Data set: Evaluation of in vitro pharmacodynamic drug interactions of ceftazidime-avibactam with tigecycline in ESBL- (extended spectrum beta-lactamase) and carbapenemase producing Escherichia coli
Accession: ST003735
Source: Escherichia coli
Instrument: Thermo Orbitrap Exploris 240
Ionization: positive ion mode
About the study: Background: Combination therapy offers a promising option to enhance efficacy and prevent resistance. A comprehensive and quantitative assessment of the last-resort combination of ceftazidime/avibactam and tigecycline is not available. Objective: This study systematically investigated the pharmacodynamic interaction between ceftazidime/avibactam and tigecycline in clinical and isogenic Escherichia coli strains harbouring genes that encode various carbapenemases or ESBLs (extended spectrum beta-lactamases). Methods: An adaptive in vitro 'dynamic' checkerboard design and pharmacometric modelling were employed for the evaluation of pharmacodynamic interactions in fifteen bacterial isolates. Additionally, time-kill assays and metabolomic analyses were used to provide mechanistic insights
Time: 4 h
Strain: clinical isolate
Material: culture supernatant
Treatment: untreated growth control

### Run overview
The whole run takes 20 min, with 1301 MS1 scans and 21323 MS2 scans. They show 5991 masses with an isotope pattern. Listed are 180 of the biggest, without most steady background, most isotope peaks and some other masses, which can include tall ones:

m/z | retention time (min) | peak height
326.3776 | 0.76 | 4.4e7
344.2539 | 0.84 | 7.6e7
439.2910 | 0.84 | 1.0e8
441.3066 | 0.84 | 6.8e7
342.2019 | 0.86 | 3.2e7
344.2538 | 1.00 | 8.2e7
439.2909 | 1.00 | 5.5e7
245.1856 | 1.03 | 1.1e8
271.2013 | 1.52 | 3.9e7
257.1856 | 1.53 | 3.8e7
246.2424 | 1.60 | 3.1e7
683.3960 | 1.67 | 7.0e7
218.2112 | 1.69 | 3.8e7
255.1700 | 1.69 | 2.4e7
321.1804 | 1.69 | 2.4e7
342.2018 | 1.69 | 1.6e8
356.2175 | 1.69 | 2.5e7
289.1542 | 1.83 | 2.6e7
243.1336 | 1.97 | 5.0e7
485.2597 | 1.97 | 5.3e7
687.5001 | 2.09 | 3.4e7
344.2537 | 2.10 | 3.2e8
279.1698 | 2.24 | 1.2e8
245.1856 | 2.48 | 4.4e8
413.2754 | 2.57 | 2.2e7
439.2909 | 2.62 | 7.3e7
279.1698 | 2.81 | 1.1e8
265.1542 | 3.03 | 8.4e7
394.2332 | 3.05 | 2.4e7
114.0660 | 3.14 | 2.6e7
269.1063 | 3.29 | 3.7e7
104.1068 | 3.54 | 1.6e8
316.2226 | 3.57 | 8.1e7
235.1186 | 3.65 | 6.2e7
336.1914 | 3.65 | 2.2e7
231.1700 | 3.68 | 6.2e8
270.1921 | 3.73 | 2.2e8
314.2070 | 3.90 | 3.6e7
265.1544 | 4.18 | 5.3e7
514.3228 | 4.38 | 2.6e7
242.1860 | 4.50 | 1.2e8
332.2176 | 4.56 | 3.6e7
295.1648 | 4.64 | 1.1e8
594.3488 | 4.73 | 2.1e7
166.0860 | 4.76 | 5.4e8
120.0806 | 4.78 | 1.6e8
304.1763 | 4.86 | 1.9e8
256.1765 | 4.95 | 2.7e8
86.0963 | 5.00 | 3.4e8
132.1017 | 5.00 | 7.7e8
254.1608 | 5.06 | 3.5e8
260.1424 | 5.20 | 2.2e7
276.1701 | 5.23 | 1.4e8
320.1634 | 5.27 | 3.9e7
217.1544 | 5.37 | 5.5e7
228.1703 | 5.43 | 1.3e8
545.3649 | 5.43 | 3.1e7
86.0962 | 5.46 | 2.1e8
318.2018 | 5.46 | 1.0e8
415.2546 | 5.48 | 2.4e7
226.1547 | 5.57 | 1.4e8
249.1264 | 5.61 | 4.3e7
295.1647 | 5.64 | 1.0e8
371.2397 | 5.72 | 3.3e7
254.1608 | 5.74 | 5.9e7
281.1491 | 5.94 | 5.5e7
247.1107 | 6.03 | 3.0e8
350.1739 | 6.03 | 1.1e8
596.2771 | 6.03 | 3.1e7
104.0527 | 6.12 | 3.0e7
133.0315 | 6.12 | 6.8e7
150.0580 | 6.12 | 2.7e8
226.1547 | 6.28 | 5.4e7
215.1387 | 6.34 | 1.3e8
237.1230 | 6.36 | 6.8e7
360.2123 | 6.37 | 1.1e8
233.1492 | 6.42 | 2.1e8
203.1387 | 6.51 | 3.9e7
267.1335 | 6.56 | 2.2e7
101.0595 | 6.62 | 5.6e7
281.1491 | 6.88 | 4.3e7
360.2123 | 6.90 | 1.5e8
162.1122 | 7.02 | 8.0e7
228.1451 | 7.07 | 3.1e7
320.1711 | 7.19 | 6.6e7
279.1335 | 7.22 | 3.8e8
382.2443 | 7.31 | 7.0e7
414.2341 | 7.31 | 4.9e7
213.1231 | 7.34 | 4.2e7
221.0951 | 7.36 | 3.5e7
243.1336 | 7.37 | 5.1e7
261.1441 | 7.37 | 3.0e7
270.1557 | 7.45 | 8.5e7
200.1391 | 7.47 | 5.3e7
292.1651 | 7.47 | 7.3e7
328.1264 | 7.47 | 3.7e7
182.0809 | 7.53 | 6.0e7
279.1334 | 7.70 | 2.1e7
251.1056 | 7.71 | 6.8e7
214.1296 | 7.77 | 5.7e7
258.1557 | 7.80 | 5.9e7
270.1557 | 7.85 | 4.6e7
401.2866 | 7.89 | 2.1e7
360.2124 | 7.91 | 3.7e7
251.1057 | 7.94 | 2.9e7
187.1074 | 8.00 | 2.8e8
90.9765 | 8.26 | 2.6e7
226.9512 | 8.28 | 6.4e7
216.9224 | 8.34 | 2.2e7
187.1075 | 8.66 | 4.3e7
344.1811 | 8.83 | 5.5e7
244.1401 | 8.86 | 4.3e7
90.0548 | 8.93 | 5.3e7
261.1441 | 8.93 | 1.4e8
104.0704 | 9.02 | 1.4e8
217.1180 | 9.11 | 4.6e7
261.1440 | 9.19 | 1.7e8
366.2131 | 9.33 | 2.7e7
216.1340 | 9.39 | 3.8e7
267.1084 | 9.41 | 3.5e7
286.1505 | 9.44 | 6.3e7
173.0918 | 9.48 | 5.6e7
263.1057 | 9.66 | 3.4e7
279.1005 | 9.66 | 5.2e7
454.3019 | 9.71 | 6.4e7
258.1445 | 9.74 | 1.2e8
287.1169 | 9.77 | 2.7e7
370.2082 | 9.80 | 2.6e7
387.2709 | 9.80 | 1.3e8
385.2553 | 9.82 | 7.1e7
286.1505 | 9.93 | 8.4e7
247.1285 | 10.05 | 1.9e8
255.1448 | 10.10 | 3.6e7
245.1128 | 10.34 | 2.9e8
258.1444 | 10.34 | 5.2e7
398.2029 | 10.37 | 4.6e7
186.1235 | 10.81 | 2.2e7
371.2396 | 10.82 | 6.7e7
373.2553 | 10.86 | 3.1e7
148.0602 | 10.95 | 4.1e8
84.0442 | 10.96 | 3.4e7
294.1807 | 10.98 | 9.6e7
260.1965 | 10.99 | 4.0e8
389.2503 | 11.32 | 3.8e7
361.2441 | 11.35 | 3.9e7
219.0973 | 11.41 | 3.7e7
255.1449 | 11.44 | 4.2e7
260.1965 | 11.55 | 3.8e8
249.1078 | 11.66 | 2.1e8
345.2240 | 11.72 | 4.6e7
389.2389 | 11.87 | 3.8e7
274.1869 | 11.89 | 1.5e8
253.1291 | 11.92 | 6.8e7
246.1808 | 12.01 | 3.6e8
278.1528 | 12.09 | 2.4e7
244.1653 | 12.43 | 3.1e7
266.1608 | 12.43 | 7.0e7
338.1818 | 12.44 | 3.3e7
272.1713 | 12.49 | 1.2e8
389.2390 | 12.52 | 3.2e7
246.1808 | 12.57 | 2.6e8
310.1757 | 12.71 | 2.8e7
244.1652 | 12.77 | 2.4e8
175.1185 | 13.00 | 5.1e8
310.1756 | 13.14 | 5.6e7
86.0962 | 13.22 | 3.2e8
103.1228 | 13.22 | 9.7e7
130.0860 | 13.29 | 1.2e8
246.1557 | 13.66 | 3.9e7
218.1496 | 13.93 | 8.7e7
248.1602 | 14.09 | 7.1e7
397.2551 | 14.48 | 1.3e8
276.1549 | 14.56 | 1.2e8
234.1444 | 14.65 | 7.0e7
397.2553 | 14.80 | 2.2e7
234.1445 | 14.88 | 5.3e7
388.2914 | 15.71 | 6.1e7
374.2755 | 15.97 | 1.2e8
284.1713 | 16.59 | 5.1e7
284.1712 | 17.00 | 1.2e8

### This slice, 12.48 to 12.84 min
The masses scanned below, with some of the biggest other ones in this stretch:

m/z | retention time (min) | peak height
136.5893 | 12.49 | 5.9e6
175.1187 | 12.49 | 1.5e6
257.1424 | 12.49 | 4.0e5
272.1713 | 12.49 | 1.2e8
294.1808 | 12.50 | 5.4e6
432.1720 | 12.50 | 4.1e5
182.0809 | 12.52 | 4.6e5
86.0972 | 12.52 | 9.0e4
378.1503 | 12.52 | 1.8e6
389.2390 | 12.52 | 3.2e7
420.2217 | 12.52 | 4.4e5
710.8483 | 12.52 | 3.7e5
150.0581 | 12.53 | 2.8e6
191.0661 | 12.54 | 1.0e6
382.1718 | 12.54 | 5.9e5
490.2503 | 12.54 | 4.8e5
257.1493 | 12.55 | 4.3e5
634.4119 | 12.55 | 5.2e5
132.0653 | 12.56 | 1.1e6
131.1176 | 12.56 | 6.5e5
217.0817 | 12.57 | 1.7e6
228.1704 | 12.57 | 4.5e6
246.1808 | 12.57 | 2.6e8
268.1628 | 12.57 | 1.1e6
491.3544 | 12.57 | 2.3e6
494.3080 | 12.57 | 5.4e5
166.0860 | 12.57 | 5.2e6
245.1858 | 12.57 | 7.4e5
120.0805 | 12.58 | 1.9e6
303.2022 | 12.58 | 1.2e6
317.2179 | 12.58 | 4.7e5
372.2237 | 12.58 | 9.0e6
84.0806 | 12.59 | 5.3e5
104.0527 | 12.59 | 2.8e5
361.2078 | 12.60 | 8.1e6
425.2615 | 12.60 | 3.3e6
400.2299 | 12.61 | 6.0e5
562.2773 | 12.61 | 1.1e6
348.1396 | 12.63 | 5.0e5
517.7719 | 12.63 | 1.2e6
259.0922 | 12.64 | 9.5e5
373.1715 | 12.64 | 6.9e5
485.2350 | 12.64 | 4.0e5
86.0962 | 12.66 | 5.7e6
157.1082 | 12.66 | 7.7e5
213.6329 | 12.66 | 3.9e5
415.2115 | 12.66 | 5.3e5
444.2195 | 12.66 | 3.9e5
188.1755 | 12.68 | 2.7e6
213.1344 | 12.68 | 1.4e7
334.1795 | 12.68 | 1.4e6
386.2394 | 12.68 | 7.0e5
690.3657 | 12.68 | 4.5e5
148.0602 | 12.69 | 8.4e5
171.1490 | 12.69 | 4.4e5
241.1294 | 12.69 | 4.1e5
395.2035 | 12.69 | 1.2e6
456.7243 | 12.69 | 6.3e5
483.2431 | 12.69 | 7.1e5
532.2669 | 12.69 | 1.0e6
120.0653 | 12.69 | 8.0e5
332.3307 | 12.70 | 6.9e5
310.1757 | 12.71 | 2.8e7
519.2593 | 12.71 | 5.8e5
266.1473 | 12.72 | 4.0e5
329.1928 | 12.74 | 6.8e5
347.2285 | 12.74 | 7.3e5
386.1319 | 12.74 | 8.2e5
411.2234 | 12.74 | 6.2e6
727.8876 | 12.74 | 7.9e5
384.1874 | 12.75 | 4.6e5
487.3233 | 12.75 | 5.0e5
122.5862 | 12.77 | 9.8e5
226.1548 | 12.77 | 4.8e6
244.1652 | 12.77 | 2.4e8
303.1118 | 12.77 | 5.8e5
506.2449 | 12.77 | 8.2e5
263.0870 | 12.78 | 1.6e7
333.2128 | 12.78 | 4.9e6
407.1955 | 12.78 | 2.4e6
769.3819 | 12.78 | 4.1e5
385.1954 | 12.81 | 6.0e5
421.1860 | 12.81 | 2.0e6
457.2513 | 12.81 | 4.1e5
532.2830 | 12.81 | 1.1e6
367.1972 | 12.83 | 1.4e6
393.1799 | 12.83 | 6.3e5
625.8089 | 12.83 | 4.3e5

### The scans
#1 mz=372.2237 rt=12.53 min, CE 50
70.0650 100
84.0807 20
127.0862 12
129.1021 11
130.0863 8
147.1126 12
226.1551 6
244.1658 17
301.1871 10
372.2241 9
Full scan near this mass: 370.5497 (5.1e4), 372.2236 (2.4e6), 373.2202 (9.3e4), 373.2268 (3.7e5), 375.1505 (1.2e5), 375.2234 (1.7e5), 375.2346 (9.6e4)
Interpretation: Likely formula C16H29N5O5 ([M+H]+, ion C16H30N5O5+). Confidence 1.00. Likely class: Polypeptides.
Ranked candidates for C16H29N5O5 [M+H]+:
  0.23 CC(N)C(=O)NCC(=O)N1CCCC1C(=O)NC(CCCCN)C(=O)O (in silico)
  0.77 not listed
Peaks:
  372.2241: C16H30N5O5+ (precursor)
  301.1871: C13H25N4O4+ (C3H5NO lost)
  244.1658: C11H22N3O3+
  226.1551: C11H20N3O2+
  147.1126: C6H15N2O2+
  130.0863: C6H12NO2+
  129.1021: C6H13N2O+
  127.0862: C6H11N2O+
  84.0807: C5H10N+
  70.0650: C4H8N+

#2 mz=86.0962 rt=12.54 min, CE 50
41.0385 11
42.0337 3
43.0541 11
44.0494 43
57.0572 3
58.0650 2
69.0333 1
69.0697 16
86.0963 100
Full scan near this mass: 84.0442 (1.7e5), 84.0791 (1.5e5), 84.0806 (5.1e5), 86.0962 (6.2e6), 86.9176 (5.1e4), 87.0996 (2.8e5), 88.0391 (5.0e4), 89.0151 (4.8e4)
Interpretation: Composition C5H12N+; not identified further. Confidence 1.00.
Peaks:
  86.0963: C5H12N+ (precursor)
  69.0697: C5H9+ (NH3 lost)
  44.0494: C2H6N+ (C3H6 lost)
  43.0541: C3H7+ (C2H5N lost)
  42.0337: C2H4N+ (C3H8 lost)
  41.0385: C3H5+ (C2H7N lost)

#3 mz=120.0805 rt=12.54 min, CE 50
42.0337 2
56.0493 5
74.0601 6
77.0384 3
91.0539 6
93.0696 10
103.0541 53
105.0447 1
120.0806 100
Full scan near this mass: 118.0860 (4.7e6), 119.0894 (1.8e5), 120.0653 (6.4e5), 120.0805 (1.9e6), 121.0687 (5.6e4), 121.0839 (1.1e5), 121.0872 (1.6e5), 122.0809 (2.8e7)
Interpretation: Composition C8H10N+; not identified further. May be an in-source fragment. Confidence 1.00.
Peaks:
  120.0806: C8H10N+ (precursor)
  103.0541: C8H7+ (NH3 lost)
  93.0696: C7H9+ (HCN lost)
  91.0539: C7H7+ (CH3N lost)
  77.0384: C6H5+ (C2H5N lost)
  56.0493: C3H6N+ (C5H4 lost)

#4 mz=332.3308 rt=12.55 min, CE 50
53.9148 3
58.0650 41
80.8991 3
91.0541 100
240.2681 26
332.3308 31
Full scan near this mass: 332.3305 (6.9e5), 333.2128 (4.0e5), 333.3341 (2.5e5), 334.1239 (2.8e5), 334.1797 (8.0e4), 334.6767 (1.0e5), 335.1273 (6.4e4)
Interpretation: Composition C23H42N+; not identified further. Confidence 1.00. Likely class: Benzene and substituted derivatives.
Peaks:
  332.3308: C23H42N+ (precursor)
  240.2681: C16H34N+ (C7H8 lost)
  91.0541: C7H7+
  58.0650: C3H8N+

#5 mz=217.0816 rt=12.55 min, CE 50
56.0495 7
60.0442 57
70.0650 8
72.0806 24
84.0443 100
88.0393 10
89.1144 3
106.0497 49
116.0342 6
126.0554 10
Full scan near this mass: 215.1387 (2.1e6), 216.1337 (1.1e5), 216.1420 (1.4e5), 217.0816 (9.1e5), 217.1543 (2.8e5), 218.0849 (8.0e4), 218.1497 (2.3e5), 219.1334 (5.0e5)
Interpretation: [M+H]+ of C8H12N2O5; a weak lead is O=C1CCC(C(=O)NC(CO)C(=O)O)N1 or something close to it. Confidence 0.51. Likely class: Carboxylic acids and derivatives.
Ranked candidates:
  0.46 O=C1CCC(C(=O)NC(CO)C(=O)O)N1 as [M+H]+
  0.09 H-glu-ser-oh, NC(CCC(=O)O)C(=O)NC(CO)C(=O)O as [M+H-H2O]+
  0.45 not listed
Peaks:
  126.0554: C6H8NO2+ (C2H5NO3 lost)
  116.0342: C4H6NO3+
  106.0497: C3H8NO3+
  88.0393: C3H6NO2+
  84.0443: C4H6NO+
  72.0806: C4H10N+
  70.0650: C4H8N+
  60.0442: C2H6NO+
  56.0495: C3H6N+

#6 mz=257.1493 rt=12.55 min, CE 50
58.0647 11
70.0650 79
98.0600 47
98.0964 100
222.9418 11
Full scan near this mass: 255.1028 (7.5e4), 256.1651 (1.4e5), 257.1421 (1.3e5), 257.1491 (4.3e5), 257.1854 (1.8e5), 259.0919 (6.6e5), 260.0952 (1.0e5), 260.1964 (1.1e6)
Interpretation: Likely formula C12H20N2O4 ([M+H]+, ion C12H21N2O4+). Confidence 0.75. Likely class: Carboxylic acids and derivatives.
Ranked candidates for C12H20N2O4 [M+H]+:
  0.08 CCC(C)C(NC(=O)C1CCCN1C=O)C(=O)O (in silico)
  0.07 CC(C)CC(NC(=O)C1CCCN1C=O)C(=O)O (in silico)
  0.85 not listed
Peaks:
  98.0964: C6H12N+
  98.0600: C5H8NO+
  70.0650: C4H8N+
  58.0647: C3H8N+

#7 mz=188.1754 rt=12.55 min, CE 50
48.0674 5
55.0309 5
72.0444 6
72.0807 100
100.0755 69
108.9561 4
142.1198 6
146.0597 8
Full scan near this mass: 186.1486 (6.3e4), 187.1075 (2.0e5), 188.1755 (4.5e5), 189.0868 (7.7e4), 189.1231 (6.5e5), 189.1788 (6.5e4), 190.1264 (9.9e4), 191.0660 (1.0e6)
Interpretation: [M+H]+ of C9H21N3O; a weak lead is N8-Acetylspermidine, CC(=O)NCCCCNCCCN or something close to it. Confidence 0.65.
Peaks:
  100.0755: C5H10NO+ (C4H12N2 lost)
  72.0807: C4H10N+
  72.0444: C3H6NO+

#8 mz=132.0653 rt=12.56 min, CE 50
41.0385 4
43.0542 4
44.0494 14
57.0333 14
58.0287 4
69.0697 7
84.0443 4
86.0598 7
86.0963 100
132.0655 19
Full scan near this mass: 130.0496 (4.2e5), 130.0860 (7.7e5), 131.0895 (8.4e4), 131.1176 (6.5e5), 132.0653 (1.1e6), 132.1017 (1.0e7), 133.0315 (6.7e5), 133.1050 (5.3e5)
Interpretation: Composition C5H10NO3+; not identified further. Some main peaks are unassigned, so the spectrum may be mixed. The spectrum may be mixed.

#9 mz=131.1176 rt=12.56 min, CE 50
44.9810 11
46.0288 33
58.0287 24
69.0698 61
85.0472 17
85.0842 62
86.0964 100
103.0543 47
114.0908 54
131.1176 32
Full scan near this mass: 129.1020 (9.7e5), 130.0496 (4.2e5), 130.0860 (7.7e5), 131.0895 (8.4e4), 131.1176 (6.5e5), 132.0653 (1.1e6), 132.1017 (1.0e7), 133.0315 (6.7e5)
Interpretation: Likely formula C6H14N2O ([M+H]+, ion C6H15N2O+). Confidence 0.97. Likely class: Carboxylic acids and derivatives.
Ranked candidates for C6H14N2O [M+H]+:
  0.45 N-(5-aminopentyl)formamide, NCCCCCNC=O
  0.55 not listed
Peaks:
  131.1176: C6H15N2O+ (precursor)
  114.0908: C6H12NO+ (NH3 lost)
  86.0964: C5H12N+ (CH3NO lost)
  69.0698: C5H9+ (CH6N2O lost)
  58.0287: C2H4NO+ (C4H11N lost)
  46.0288: CH4NO+ (C5H11N lost)

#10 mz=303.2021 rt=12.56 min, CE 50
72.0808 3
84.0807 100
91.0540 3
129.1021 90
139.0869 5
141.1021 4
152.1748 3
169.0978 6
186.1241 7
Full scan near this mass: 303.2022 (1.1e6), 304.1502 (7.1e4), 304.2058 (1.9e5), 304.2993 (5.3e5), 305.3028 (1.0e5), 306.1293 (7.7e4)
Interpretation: Likely formula C13H26N4O4 ([M+H]+, ion C13H27N4O4+). Confidence 0.96.
Ranked candidates for C13H26N4O4 [M+H]+:
  0.10 Lys-Val-Gly, CC(C)C(NC(=O)C(N)CCCCN)C(=O)NCC(=O)O
  0.09 glycylvalyllysine, CC(C)C(NC(=O)CN)C(=O)NC(CCCCN)C(=O)O
  0.81 not listed
Peaks:
  186.1241: C8H16N3O2+
  169.0978: C8H13N2O2+
  139.0869: C7H11N2O+
  129.1021: C6H13N2O+
  84.0807: C5H10N+

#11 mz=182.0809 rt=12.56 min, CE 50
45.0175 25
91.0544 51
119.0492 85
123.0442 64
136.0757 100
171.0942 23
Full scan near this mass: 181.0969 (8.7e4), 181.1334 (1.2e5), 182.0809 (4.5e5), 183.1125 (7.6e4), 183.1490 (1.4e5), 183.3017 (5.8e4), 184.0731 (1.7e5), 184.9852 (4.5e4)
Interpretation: Likely Tyrosine, NC(Cc1ccc(O)cc1)C(=O)O (C9H11NO3, [M+H]+). Confidence 0.90. Likely class: Carboxylic acids and derivatives.
Ranked candidates for C9H11NO3 [M+H]+:
  0.90 Tyrosine, NC(Cc1ccc(O)cc1)C(=O)O
  0.10 not listed
Peaks:
  136.0757: C8H10NO+ tyrosine immonium
  123.0442: C7H7O2+ (C2H5NO lost)
  119.0492: C8H7O+ (CH5NO2 lost)
  91.0544: C7H7+ benzyl/tropylium

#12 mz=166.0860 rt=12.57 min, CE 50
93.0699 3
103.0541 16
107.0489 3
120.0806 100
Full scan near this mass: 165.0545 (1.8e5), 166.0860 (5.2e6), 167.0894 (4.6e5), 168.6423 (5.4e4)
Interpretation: [M+H]+, C9H11NO2, C(N)(Cc1ccccc1)C(=O)O, Phenylalanine [level 2]. (Organic acids and derivatives > Carboxylic acids and derivatives).
Peaks:
  120.0806: C8H10N+ (CH2O2 lost)
  107.0489: C7H7O+ (C2H5NO lost)
  103.0541: C8H7+ (CH5NO2 lost)
  93.0699: C7H9+ (C2H3NO2 lost)

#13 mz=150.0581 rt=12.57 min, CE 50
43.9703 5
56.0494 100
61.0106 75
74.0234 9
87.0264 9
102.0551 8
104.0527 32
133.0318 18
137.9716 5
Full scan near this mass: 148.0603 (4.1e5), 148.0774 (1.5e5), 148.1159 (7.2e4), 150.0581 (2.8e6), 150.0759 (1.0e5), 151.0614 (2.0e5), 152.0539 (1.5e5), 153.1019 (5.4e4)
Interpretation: [M+H]+ of Methionine (C5H11NO2S); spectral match. CSCCC(N)C(=O)O. Compound class: Organic acids and derivatives / Carboxylic acids and derivatives.
Peaks:
  133.0318: C5H9O2S+ (NH3 lost)
  104.0527: C4H10NS+ (CH2O2 lost)
  102.0551: C4H8NO2+ (CH4S lost)
  87.0264: C4H7S+ (CH5NO2 lost)
  74.0234: C2H4NO2+ (C3H8S lost)
  61.0106: C2H5S+ (C3H7NO2 lost)
  56.0494: C3H6N+ (C2H6O2S lost)

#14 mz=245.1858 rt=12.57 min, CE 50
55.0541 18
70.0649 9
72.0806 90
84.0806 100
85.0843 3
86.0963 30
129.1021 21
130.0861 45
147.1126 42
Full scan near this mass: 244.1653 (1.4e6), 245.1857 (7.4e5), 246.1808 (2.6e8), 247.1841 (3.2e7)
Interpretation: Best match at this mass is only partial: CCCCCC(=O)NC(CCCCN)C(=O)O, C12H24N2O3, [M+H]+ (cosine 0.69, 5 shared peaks). No formula scored well. Fragments with one fitting formula: 147.1126 C6H15N2O2+, 130.0861 C6H12NO2+, 129.1021 C6H13N2O+, 86.0963 C5H12N+, 84.0806 C5H10N+, 72.0806 C4H10N+, 70.0649 C4H8N+, 55.0541 C4H7+. Commonly read as 86.0963 (leucine or isoleucine immonium), 84.0806 (lysine or pipecolate immonium), though other structures fit.

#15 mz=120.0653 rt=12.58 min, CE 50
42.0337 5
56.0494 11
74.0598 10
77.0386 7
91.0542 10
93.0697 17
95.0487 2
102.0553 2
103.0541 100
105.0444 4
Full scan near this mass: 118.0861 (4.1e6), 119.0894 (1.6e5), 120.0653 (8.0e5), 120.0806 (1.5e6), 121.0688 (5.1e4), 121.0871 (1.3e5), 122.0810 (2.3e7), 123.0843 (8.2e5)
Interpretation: Composition C4H10NO3+; not identified further. The spectrum may be mixed.

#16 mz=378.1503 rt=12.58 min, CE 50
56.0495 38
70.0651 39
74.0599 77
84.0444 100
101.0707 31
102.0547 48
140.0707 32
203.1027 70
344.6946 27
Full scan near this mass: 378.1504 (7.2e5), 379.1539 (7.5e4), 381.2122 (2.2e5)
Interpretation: [M+H]+ of C14H23N3O9; a weak lead is Thr-Glu-Glu, CC(O)C(N)C(=O)NC(CCC(=O)O)C(=O)NC(CCC(=O)O)C(=O)O or something close to it. Confidence 0.51.
Peaks:
  203.1027: C8H15N2O4+
  140.0707: C7H10NO2+
  102.0547: C4H8NO2+
  101.0707: C4H9N2O+
  84.0444: C4H6NO+
  74.0599: C3H8NO+
  70.0651: C4H8N+
  56.0495: C3H6N+

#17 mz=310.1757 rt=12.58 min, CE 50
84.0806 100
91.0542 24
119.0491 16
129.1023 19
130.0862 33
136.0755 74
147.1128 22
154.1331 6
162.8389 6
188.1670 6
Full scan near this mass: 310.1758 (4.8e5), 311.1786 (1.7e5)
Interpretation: Composition C15H24N3O4+; not identified further. Confidence 1.00. Likely class: Carboxylic acids and derivatives.
Peaks:
  154.1331: C8H16N3+
  147.1128: C6H15N2O2+
  136.0755: C8H10NO+
  130.0862: C6H12NO2+
  129.1023: C6H13N2O+
  119.0491: C8H7O+
  91.0542: C7H7+
  84.0806: C5H10N+

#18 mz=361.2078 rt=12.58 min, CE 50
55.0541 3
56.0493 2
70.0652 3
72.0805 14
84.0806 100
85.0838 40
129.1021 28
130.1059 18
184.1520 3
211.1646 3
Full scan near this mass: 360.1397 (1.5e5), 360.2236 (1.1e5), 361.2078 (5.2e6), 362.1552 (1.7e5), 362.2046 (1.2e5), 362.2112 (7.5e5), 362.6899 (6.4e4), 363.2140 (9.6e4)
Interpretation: [M+H]+ of C15H28N4O6; a weak lead is Lys-Val-Asp, CC(C)C(NC(=O)C(N)CCCCN)C(=O)NC(CC(=O)O)C(=O)O or something close to it. Confidence 0.51.
Ranked candidates for C15H28N4O6 [M+H]+:
  0.18 Lys-Val-Asp, CC(C)C(NC(=O)C(N)CCCCN)C(=O)NC(CC(=O)O)C(=O)O
  0.82 not listed
Peaks:
  129.1021: C6H13N2O+
  84.0806: C5H10N+
  72.0805: C4H10N+

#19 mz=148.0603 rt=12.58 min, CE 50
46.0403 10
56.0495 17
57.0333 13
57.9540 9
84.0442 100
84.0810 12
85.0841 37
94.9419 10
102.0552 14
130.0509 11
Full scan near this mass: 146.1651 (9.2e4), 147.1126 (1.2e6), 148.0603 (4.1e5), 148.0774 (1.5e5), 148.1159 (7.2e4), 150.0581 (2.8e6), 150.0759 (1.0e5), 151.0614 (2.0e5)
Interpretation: Likely formula C5H9NO4 ([M+H]+, ion C5H10NO4+). Confidence 0.96. Likely class: Carboxylic acids and derivatives.
Ranked candidates for C5H9NO4 [M+H]+:
  0.35 glutamic acid, NC(CCC(=O)O)C(=O)O
  0.65 not listed
Peaks:
  102.0552: C4H8NO2+ (CH2O2 lost)
  84.0442: C4H6NO+ (CH2O2 + H2O lost)
  57.0333: C3H5O+ (C2H5NO3 lost)
  56.0495: C3H6N+ (C2H4O4 lost)

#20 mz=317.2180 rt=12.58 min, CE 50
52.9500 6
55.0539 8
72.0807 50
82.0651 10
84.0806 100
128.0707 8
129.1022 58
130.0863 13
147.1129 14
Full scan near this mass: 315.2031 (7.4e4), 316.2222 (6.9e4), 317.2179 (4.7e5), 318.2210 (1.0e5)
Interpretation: Likely formula C14H28N4O4 ([M+H]+, ion C14H29N4O4+). Confidence 0.98. Likely class: Polypeptides.
Ranked candidates for C14H28N4O4 [M+H]+:
  0.19 valylalanyllysine, CC(NC(=O)C(N)C(C)C)C(=O)NC(CCCCN)C(=O)O
  0.81 not listed
Peaks:
  147.1129: C6H15N2O2+
  130.0863: C6H12NO2+
  129.1022: C6H13N2O+
  128.0707: C6H10NO2+
  84.0806: C5H10N+
  82.0651: C5H8N+
  72.0807: C4H10N+
  55.0539: C4H7+

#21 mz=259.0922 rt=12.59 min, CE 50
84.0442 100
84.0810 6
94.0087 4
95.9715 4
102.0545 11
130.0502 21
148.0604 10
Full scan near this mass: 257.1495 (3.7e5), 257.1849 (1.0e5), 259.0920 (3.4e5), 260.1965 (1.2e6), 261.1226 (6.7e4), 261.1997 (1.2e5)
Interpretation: Composition C10H15N2O6+; not identified further. Confidence 1.00. Likely class: Carboxylic acids and derivatives.
Peaks:
  148.0604: C5H10NO4+
  130.0502: C5H8NO3+
  102.0545: C4H8NO2+
  84.0810: C5H10N+
  84.0442: C4H6NO+

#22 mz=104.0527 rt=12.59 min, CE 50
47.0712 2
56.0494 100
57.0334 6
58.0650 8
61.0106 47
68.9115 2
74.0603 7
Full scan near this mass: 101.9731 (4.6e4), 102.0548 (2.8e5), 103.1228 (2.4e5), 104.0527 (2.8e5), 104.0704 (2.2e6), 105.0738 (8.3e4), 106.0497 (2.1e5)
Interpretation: Composition C4H10NS+; not identified further. May be an in-source fragment. Confidence 1.00.
Peaks:
  61.0106: C2H5S+ (C2H5N lost)
  58.0650: C3H8N+ (CH2S lost)
  56.0494: C3H6N+ (CH4S lost)

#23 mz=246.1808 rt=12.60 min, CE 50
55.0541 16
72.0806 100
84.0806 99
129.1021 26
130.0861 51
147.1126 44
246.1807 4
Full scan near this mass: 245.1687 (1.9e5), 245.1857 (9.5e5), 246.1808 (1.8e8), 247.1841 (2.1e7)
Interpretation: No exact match. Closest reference: Lysyl-Isoleucine, CCC(C)C(NC(=O)C(N)CCCCN)C(=O)O ([M+H]+ 260.1969), shifted by -14.0157 (-CH2). So [M+H]+ of C11H23N3O3. Reads as one CH2 fewer (demethylated form or lower homolog). The link is tentative.
Peaks:
  246.1807: C11H24N3O3+ (precursor)
  147.1126: C6H15N2O2+ (C5H9NO lost)
  130.0861: C6H12NO2+
  129.1021: C6H13N2O+
  84.0806: C5H10N+
  72.0806: C4H10N+
  55.0541: C4H7+

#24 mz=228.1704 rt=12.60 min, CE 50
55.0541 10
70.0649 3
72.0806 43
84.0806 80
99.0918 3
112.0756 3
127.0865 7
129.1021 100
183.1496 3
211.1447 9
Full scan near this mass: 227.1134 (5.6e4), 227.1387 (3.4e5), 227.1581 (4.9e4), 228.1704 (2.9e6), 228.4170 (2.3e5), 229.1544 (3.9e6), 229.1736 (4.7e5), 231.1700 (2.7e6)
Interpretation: Composition C11H22N3O2+; not identified further. Confidence 0.98. Likely class: Carboxylic acids and derivatives.
Peaks:
  211.1447: C11H19N2O2+ (NH3 lost)
  129.1021: C6H13N2O+ (C5H9NO lost)
  127.0865: C6H11N2O+
  84.0806: C5H10N+
  72.0806: C4H10N+
  55.0541: C4H7+

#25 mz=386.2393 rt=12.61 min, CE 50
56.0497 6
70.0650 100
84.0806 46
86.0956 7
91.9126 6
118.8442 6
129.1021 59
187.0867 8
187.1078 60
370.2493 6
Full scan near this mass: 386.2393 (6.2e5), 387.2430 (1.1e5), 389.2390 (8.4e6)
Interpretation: Likely formula C17H31N5O5 ([M+H]+, ion C17H32N5O5+). Confidence 0.98. Likely class: Polypeptides.
Ranked candidates for C17H31N5O5 [M+H]+:
  0.14 CC(NC(=O)C1CCCN1C(=O)C(C)NC(=O)C(N)CCCCN)C(=O)O (in silico)
  0.03 CC(N)C(=O)NC(CCCCN)C(=O)N1CCCC1C(=O)NC(C)C(=O)O (in silico)
  0.83 not listed
Peaks:
  187.1078: C8H15N2O3+
  187.0867: C11H11N2O+
  129.1021: C6H13N2O+
  86.0956: C5H12N+
  84.0806: C5H10N+
  70.0650: C4H8N+
  56.0497: C3H6N+

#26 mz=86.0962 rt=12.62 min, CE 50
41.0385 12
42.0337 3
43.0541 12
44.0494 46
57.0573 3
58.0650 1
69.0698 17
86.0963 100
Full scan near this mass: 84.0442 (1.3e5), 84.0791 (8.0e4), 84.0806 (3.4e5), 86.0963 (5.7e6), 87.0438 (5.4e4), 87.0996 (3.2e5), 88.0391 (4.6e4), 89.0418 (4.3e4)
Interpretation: Composition C5H12N+; not identified further. Confidence 1.00.
Peaks:
  86.0963: C5H12N+ (precursor)
  69.0698: C5H9+ (NH3 lost)
  44.0494: C2H6N+ (C3H6 lost)
  43.0541: C3H7+ (C2H5N lost)
  42.0337: C2H4N+ (C3H8 lost)
  41.0385: C3H5+ (C2H7N lost)

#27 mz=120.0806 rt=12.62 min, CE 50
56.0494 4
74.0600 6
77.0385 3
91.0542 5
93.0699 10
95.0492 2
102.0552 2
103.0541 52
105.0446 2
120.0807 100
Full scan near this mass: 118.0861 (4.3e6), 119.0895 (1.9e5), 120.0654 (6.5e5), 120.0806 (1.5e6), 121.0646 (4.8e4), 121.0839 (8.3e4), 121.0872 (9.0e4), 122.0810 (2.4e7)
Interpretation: Composition C8H10N+; not identified further. May be an in-source fragment. Confidence 1.00.
Peaks:
  120.0807: C8H10N+ (precursor)
  103.0541: C8H7+ (NH3 lost)
  93.0699: C7H9+ (HCN lost)
  91.0542: C7H7+ (CH3N lost)
  77.0385: C6H5+ (C2H5N lost)
  56.0494: C3H6N+ (C5H4 lost)

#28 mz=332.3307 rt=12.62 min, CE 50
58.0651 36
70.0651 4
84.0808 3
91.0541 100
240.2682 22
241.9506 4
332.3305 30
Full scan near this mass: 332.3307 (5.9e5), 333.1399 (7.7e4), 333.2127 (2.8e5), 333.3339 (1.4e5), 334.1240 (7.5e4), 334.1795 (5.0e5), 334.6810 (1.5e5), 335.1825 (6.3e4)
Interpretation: Composition C23H42N+; not identified further. Confidence 1.00. Likely class: Benzene and substituted derivatives.
Peaks:
  332.3305: C23H42N+ (precursor)
  240.2682: C16H34N+ (C7H8 lost)
  91.0541: C7H7+
  70.0651: C4H8N+
  58.0651: C3H8N+

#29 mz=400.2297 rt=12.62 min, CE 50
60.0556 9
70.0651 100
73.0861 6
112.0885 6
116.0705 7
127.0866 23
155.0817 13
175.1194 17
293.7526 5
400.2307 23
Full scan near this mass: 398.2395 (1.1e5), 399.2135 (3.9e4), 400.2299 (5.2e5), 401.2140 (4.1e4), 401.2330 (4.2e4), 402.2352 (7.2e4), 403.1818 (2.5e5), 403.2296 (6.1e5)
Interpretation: Likely formula C16H29N7O5 ([M+H]+, ion C16H30N7O5+). Confidence 0.97. Likely class: Polypeptides.
Peaks:
  400.2307: C16H30N7O5+ (precursor)
  175.1194: C6H15N4O2+
  155.0817: C7H11N2O2+
  127.0866: C6H11N2O+
  116.0705: C5H10NO2+
  70.0651: C4H8N+

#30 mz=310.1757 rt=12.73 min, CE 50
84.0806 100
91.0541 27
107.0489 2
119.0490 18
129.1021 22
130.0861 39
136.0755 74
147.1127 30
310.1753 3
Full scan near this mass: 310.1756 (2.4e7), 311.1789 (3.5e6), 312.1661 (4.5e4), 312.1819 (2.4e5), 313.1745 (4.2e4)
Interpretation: Likely tyrosyllysine, NCCCCC(NC(=O)C(N)Cc1ccc(O)cc1)C(=O)O or a close isomer (C15H23N3O4, [M+H]+). Confidence 0.73. Likely class: Carboxylic acids and derivatives.
Peaks:
  310.1753: C15H24N3O4+ (precursor)
  147.1127: C6H15N2O2+
  136.0755: C8H10NO+
  130.0861: C6H12NO2+
  129.1021: C6H13N2O+
  119.0490: C8H7O+
  91.0541: C7H7+
  84.0806: C5H10N+

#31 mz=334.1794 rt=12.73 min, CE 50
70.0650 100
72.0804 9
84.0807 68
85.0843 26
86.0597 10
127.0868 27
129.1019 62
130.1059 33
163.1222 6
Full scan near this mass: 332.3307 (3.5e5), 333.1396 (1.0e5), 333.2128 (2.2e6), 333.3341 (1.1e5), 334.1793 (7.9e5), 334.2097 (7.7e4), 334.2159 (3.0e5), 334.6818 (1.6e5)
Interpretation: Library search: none. Ranked ion formulas (unconfirmed): C14H28N3O4S+ 0.48. Fragments with one fitting formula: 129.1019 C6H13N2O+, 127.0868 C6H11N2O+, 86.0597 C4H8NO+, 84.0807 C5H10N+, 72.0804 C4H10N+, 70.0650 C4H8N+. Commonly read as 84.0807 (lysine or pipecolate immonium), 70.0650 (proline immonium), though other structures fit.

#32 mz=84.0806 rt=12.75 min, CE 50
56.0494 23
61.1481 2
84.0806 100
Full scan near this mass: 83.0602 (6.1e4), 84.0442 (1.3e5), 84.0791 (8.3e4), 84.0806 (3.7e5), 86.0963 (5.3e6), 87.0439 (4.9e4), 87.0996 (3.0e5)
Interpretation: Composition C5H10N+; not identified further. A better scan would help confirm this. Confidence 0.98.
Peaks:
  84.0806: C5H10N+ (precursor)
  56.0494: C3H6N+ (C2H4 lost)

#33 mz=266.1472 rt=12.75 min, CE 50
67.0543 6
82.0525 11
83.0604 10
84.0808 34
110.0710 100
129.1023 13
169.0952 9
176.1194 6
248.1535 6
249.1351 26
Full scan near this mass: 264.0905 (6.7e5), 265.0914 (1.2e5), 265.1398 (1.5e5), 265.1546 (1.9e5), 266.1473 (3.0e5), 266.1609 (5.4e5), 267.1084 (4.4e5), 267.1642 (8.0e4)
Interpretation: Likely formula C11H21N3O3 ([M+Na]+, ion C11H21N3NaO3+). Confidence 0.84. Likely class: Carboxylic acids and derivatives. This ion alone may not settle the call. The spectrum may be mixed.
Peaks:
  169.0952: C6H14N2NaO2+ (C5H7NO lost)
  129.1023: C6H13N2O+
  110.0710: C5H8N3+
  84.0808: C5H10N+
  83.0604: C4H7N2+
  67.0543: C5H7+

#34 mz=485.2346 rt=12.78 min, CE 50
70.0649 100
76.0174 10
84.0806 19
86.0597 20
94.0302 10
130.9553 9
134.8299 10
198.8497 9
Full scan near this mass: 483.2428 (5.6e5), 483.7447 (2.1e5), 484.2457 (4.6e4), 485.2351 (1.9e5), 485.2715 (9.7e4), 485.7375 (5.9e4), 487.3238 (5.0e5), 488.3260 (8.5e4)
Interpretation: Ion formula probably C20H33N6O8+. Confidence 0.68.
Peaks:
  86.0597: C4H8NO+
  84.0806: C5H10N+
  70.0649: C4H8N+

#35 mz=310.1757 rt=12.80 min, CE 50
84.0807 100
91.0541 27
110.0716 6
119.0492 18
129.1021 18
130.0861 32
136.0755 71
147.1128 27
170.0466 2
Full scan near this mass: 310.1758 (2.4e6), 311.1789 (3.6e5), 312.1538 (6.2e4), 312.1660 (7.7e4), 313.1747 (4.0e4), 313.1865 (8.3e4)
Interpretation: Likely tyrosyllysine, NCCCCC(NC(=O)C(N)Cc1ccc(O)cc1)C(=O)O or a close isomer (C15H23N3O4, [M+H]+). Confidence 0.73. Likely class: Carboxylic acids and derivatives.
Peaks:
  147.1128: C6H15N2O2+
  136.0755: C8H10NO+
  130.0861: C6H12NO2+
  129.1021: C6H13N2O+
  119.0492: C8H7O+
  110.0716: C5H8N3+
  91.0541: C7H7+
  84.0807: C5H10N+

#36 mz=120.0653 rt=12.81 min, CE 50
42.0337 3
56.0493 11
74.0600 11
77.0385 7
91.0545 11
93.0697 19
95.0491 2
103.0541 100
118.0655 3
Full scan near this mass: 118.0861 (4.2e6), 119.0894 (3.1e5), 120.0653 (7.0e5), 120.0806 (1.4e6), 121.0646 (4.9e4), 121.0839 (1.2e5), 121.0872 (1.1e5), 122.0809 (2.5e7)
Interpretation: Composition C4H10NO3+; not identified further. The spectrum may be mixed.

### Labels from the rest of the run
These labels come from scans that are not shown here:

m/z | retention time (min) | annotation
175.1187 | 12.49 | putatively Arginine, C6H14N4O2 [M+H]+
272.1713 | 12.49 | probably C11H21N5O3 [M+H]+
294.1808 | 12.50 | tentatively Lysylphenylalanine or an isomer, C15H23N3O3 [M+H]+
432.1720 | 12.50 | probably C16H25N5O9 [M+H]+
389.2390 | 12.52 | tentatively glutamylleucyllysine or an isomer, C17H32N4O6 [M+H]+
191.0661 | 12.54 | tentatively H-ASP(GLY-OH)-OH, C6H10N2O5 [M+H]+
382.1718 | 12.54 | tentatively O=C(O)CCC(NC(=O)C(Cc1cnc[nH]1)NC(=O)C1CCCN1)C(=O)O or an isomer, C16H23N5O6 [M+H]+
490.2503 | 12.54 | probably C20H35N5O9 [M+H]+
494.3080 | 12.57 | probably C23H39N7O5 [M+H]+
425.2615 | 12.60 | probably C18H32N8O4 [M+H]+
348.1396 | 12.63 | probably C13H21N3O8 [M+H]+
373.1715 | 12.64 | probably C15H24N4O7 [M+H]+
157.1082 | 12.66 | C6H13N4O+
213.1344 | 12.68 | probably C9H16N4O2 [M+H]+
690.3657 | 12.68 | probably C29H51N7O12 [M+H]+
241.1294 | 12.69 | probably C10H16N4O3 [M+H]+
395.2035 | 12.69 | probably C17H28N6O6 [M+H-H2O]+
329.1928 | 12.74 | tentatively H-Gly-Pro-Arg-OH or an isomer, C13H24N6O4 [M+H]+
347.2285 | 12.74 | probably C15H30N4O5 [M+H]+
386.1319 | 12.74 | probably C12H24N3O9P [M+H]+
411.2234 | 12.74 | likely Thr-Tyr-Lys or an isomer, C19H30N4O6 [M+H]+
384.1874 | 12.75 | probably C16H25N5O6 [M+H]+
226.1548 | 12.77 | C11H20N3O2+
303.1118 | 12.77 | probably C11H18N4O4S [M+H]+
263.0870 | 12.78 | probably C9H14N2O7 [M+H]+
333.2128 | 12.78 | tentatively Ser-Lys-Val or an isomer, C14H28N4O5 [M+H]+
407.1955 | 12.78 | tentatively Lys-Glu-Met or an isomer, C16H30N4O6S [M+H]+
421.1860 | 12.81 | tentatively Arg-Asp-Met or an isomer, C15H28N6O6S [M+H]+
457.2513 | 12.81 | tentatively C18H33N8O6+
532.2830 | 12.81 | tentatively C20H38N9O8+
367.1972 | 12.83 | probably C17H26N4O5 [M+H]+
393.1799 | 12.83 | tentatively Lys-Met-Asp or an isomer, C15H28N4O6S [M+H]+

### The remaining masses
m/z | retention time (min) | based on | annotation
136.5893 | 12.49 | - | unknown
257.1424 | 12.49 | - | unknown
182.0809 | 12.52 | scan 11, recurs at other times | likely Tyrosine, C9H11NO3 [M+H]+ (perhaps background, or a peak's tail)
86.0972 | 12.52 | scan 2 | C5H12N+
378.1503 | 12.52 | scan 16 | tentatively Thr-Glu-Glu or an isomer, C14H23N3O9 [M+H]+
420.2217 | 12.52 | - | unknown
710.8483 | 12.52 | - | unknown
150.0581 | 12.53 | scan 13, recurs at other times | putatively Methionine, C5H11NO2S [M+H]+ (perhaps background, or a peak's tail)
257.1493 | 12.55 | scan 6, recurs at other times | probably C12H20N2O4 [M+H]+ (perhaps background, or a peak's tail)
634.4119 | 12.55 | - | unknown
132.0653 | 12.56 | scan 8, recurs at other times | probably C5H10NO3+ (the spectrum may be mixed) (perhaps background, or a peak's tail)
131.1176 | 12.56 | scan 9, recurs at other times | probably C6H14N2O [M+H]+ (perhaps background, or a peak's tail)
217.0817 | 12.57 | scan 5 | tentatively O=C1CCC(C(=O)NC(CO)C(=O)O)N1 or an isomer, C8H12N2O5 [M+H]+
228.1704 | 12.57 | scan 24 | C11H22N3O2+
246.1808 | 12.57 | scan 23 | probably C11H23N3O3 [M+H]+
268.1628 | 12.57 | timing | probably [M+Na]+ of the molecule that gives 246.1808 (C11H23N3O3)
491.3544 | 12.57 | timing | probably [2M+H]+ of the molecule that gives 246.1808 (C11H23N3O3)
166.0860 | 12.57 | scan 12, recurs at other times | putatively Phenylalanine, C9H11NO2 [M+H]+ (perhaps background, or a peak's tail)
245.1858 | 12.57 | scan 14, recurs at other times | unknown (perhaps background, or a peak's tail)
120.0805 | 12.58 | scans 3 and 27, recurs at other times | C8H10N+ (perhaps background, or a peak's tail)
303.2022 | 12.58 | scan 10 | probably C13H26N4O4 [M+H]+
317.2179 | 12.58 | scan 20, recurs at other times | probably C14H28N4O4 [M+H]+ (perhaps background, or a peak's tail)
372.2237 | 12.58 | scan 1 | probably C16H29N5O5 [M+H]+
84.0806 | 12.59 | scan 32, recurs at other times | probably C5H10N+ (perhaps background, or a peak's tail)
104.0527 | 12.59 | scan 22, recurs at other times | C4H10NS+ (perhaps background, or a peak's tail)
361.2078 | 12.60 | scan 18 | tentatively Lys-Val-Asp or an isomer, C15H28N4O6 [M+H]+
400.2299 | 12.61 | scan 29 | probably C16H29N7O5 [M+H]+
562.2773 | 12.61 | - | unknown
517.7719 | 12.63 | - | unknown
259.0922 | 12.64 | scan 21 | C10H15N2O6+
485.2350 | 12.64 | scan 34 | tentatively C20H33N6O8+
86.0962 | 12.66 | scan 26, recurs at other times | C5H12N+ (perhaps background, or a peak's tail)
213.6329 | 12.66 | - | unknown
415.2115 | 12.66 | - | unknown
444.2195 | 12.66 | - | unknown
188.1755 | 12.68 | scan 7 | tentatively N8-Acetylspermidine or an isomer, C9H21N3O [M+H]+
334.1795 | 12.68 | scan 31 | unknown
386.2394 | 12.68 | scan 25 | probably C17H31N5O5 [M+H]+
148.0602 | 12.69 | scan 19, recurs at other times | probably C5H9NO4 [M+H]+ (perhaps background, or a peak's tail)
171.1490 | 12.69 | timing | probably [M+H-NH3]+ of the molecule that gives 188.1755 (tentatively N8-Acetylspermidine or an isomer)
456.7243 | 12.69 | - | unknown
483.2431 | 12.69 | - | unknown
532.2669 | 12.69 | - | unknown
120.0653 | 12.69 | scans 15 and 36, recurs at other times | probably C4H10NO3+ (the spectrum may be mixed) (perhaps background, or a peak's tail)
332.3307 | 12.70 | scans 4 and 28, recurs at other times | C23H42N+ (perhaps background, or a peak's tail)
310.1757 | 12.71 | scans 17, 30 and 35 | likely tyrosyllysine or an isomer, C15H23N3O4 [M+H]+
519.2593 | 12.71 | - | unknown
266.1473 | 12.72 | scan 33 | probably C11H21N3O3 [M+Na]+ (the spectrum may be mixed)
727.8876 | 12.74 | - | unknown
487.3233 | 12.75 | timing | probably [2M+H]+ of the molecule that gives 266.1473 (C11H21N3O3)
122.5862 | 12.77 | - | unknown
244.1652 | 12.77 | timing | probably [M+H]+ of the molecule that gives 266.1473 (C11H21N3O3)
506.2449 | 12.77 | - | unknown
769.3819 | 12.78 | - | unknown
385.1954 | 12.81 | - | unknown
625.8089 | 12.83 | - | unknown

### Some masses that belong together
- At 12.57 min, 3 masses probably come from one molecule, C11H23N3O3: 246.1808 [M+H]+, 268.1628 [M+Na]+ and 491.3544 [2M+H]+.
- At 12.68 min, 2 masses probably come from one molecule, tentatively N8-Acetylspermidine or an isomer (C9H21N3O): 188.1755 [M+H]+ and 171.1490 [M+H-NH3]+.
- At 12.72 min, 3 masses probably come from one molecule, C11H21N3O3: 266.1473 [M+Na]+, 244.1652 [M+H]+ and 487.3233 [2M+H]+.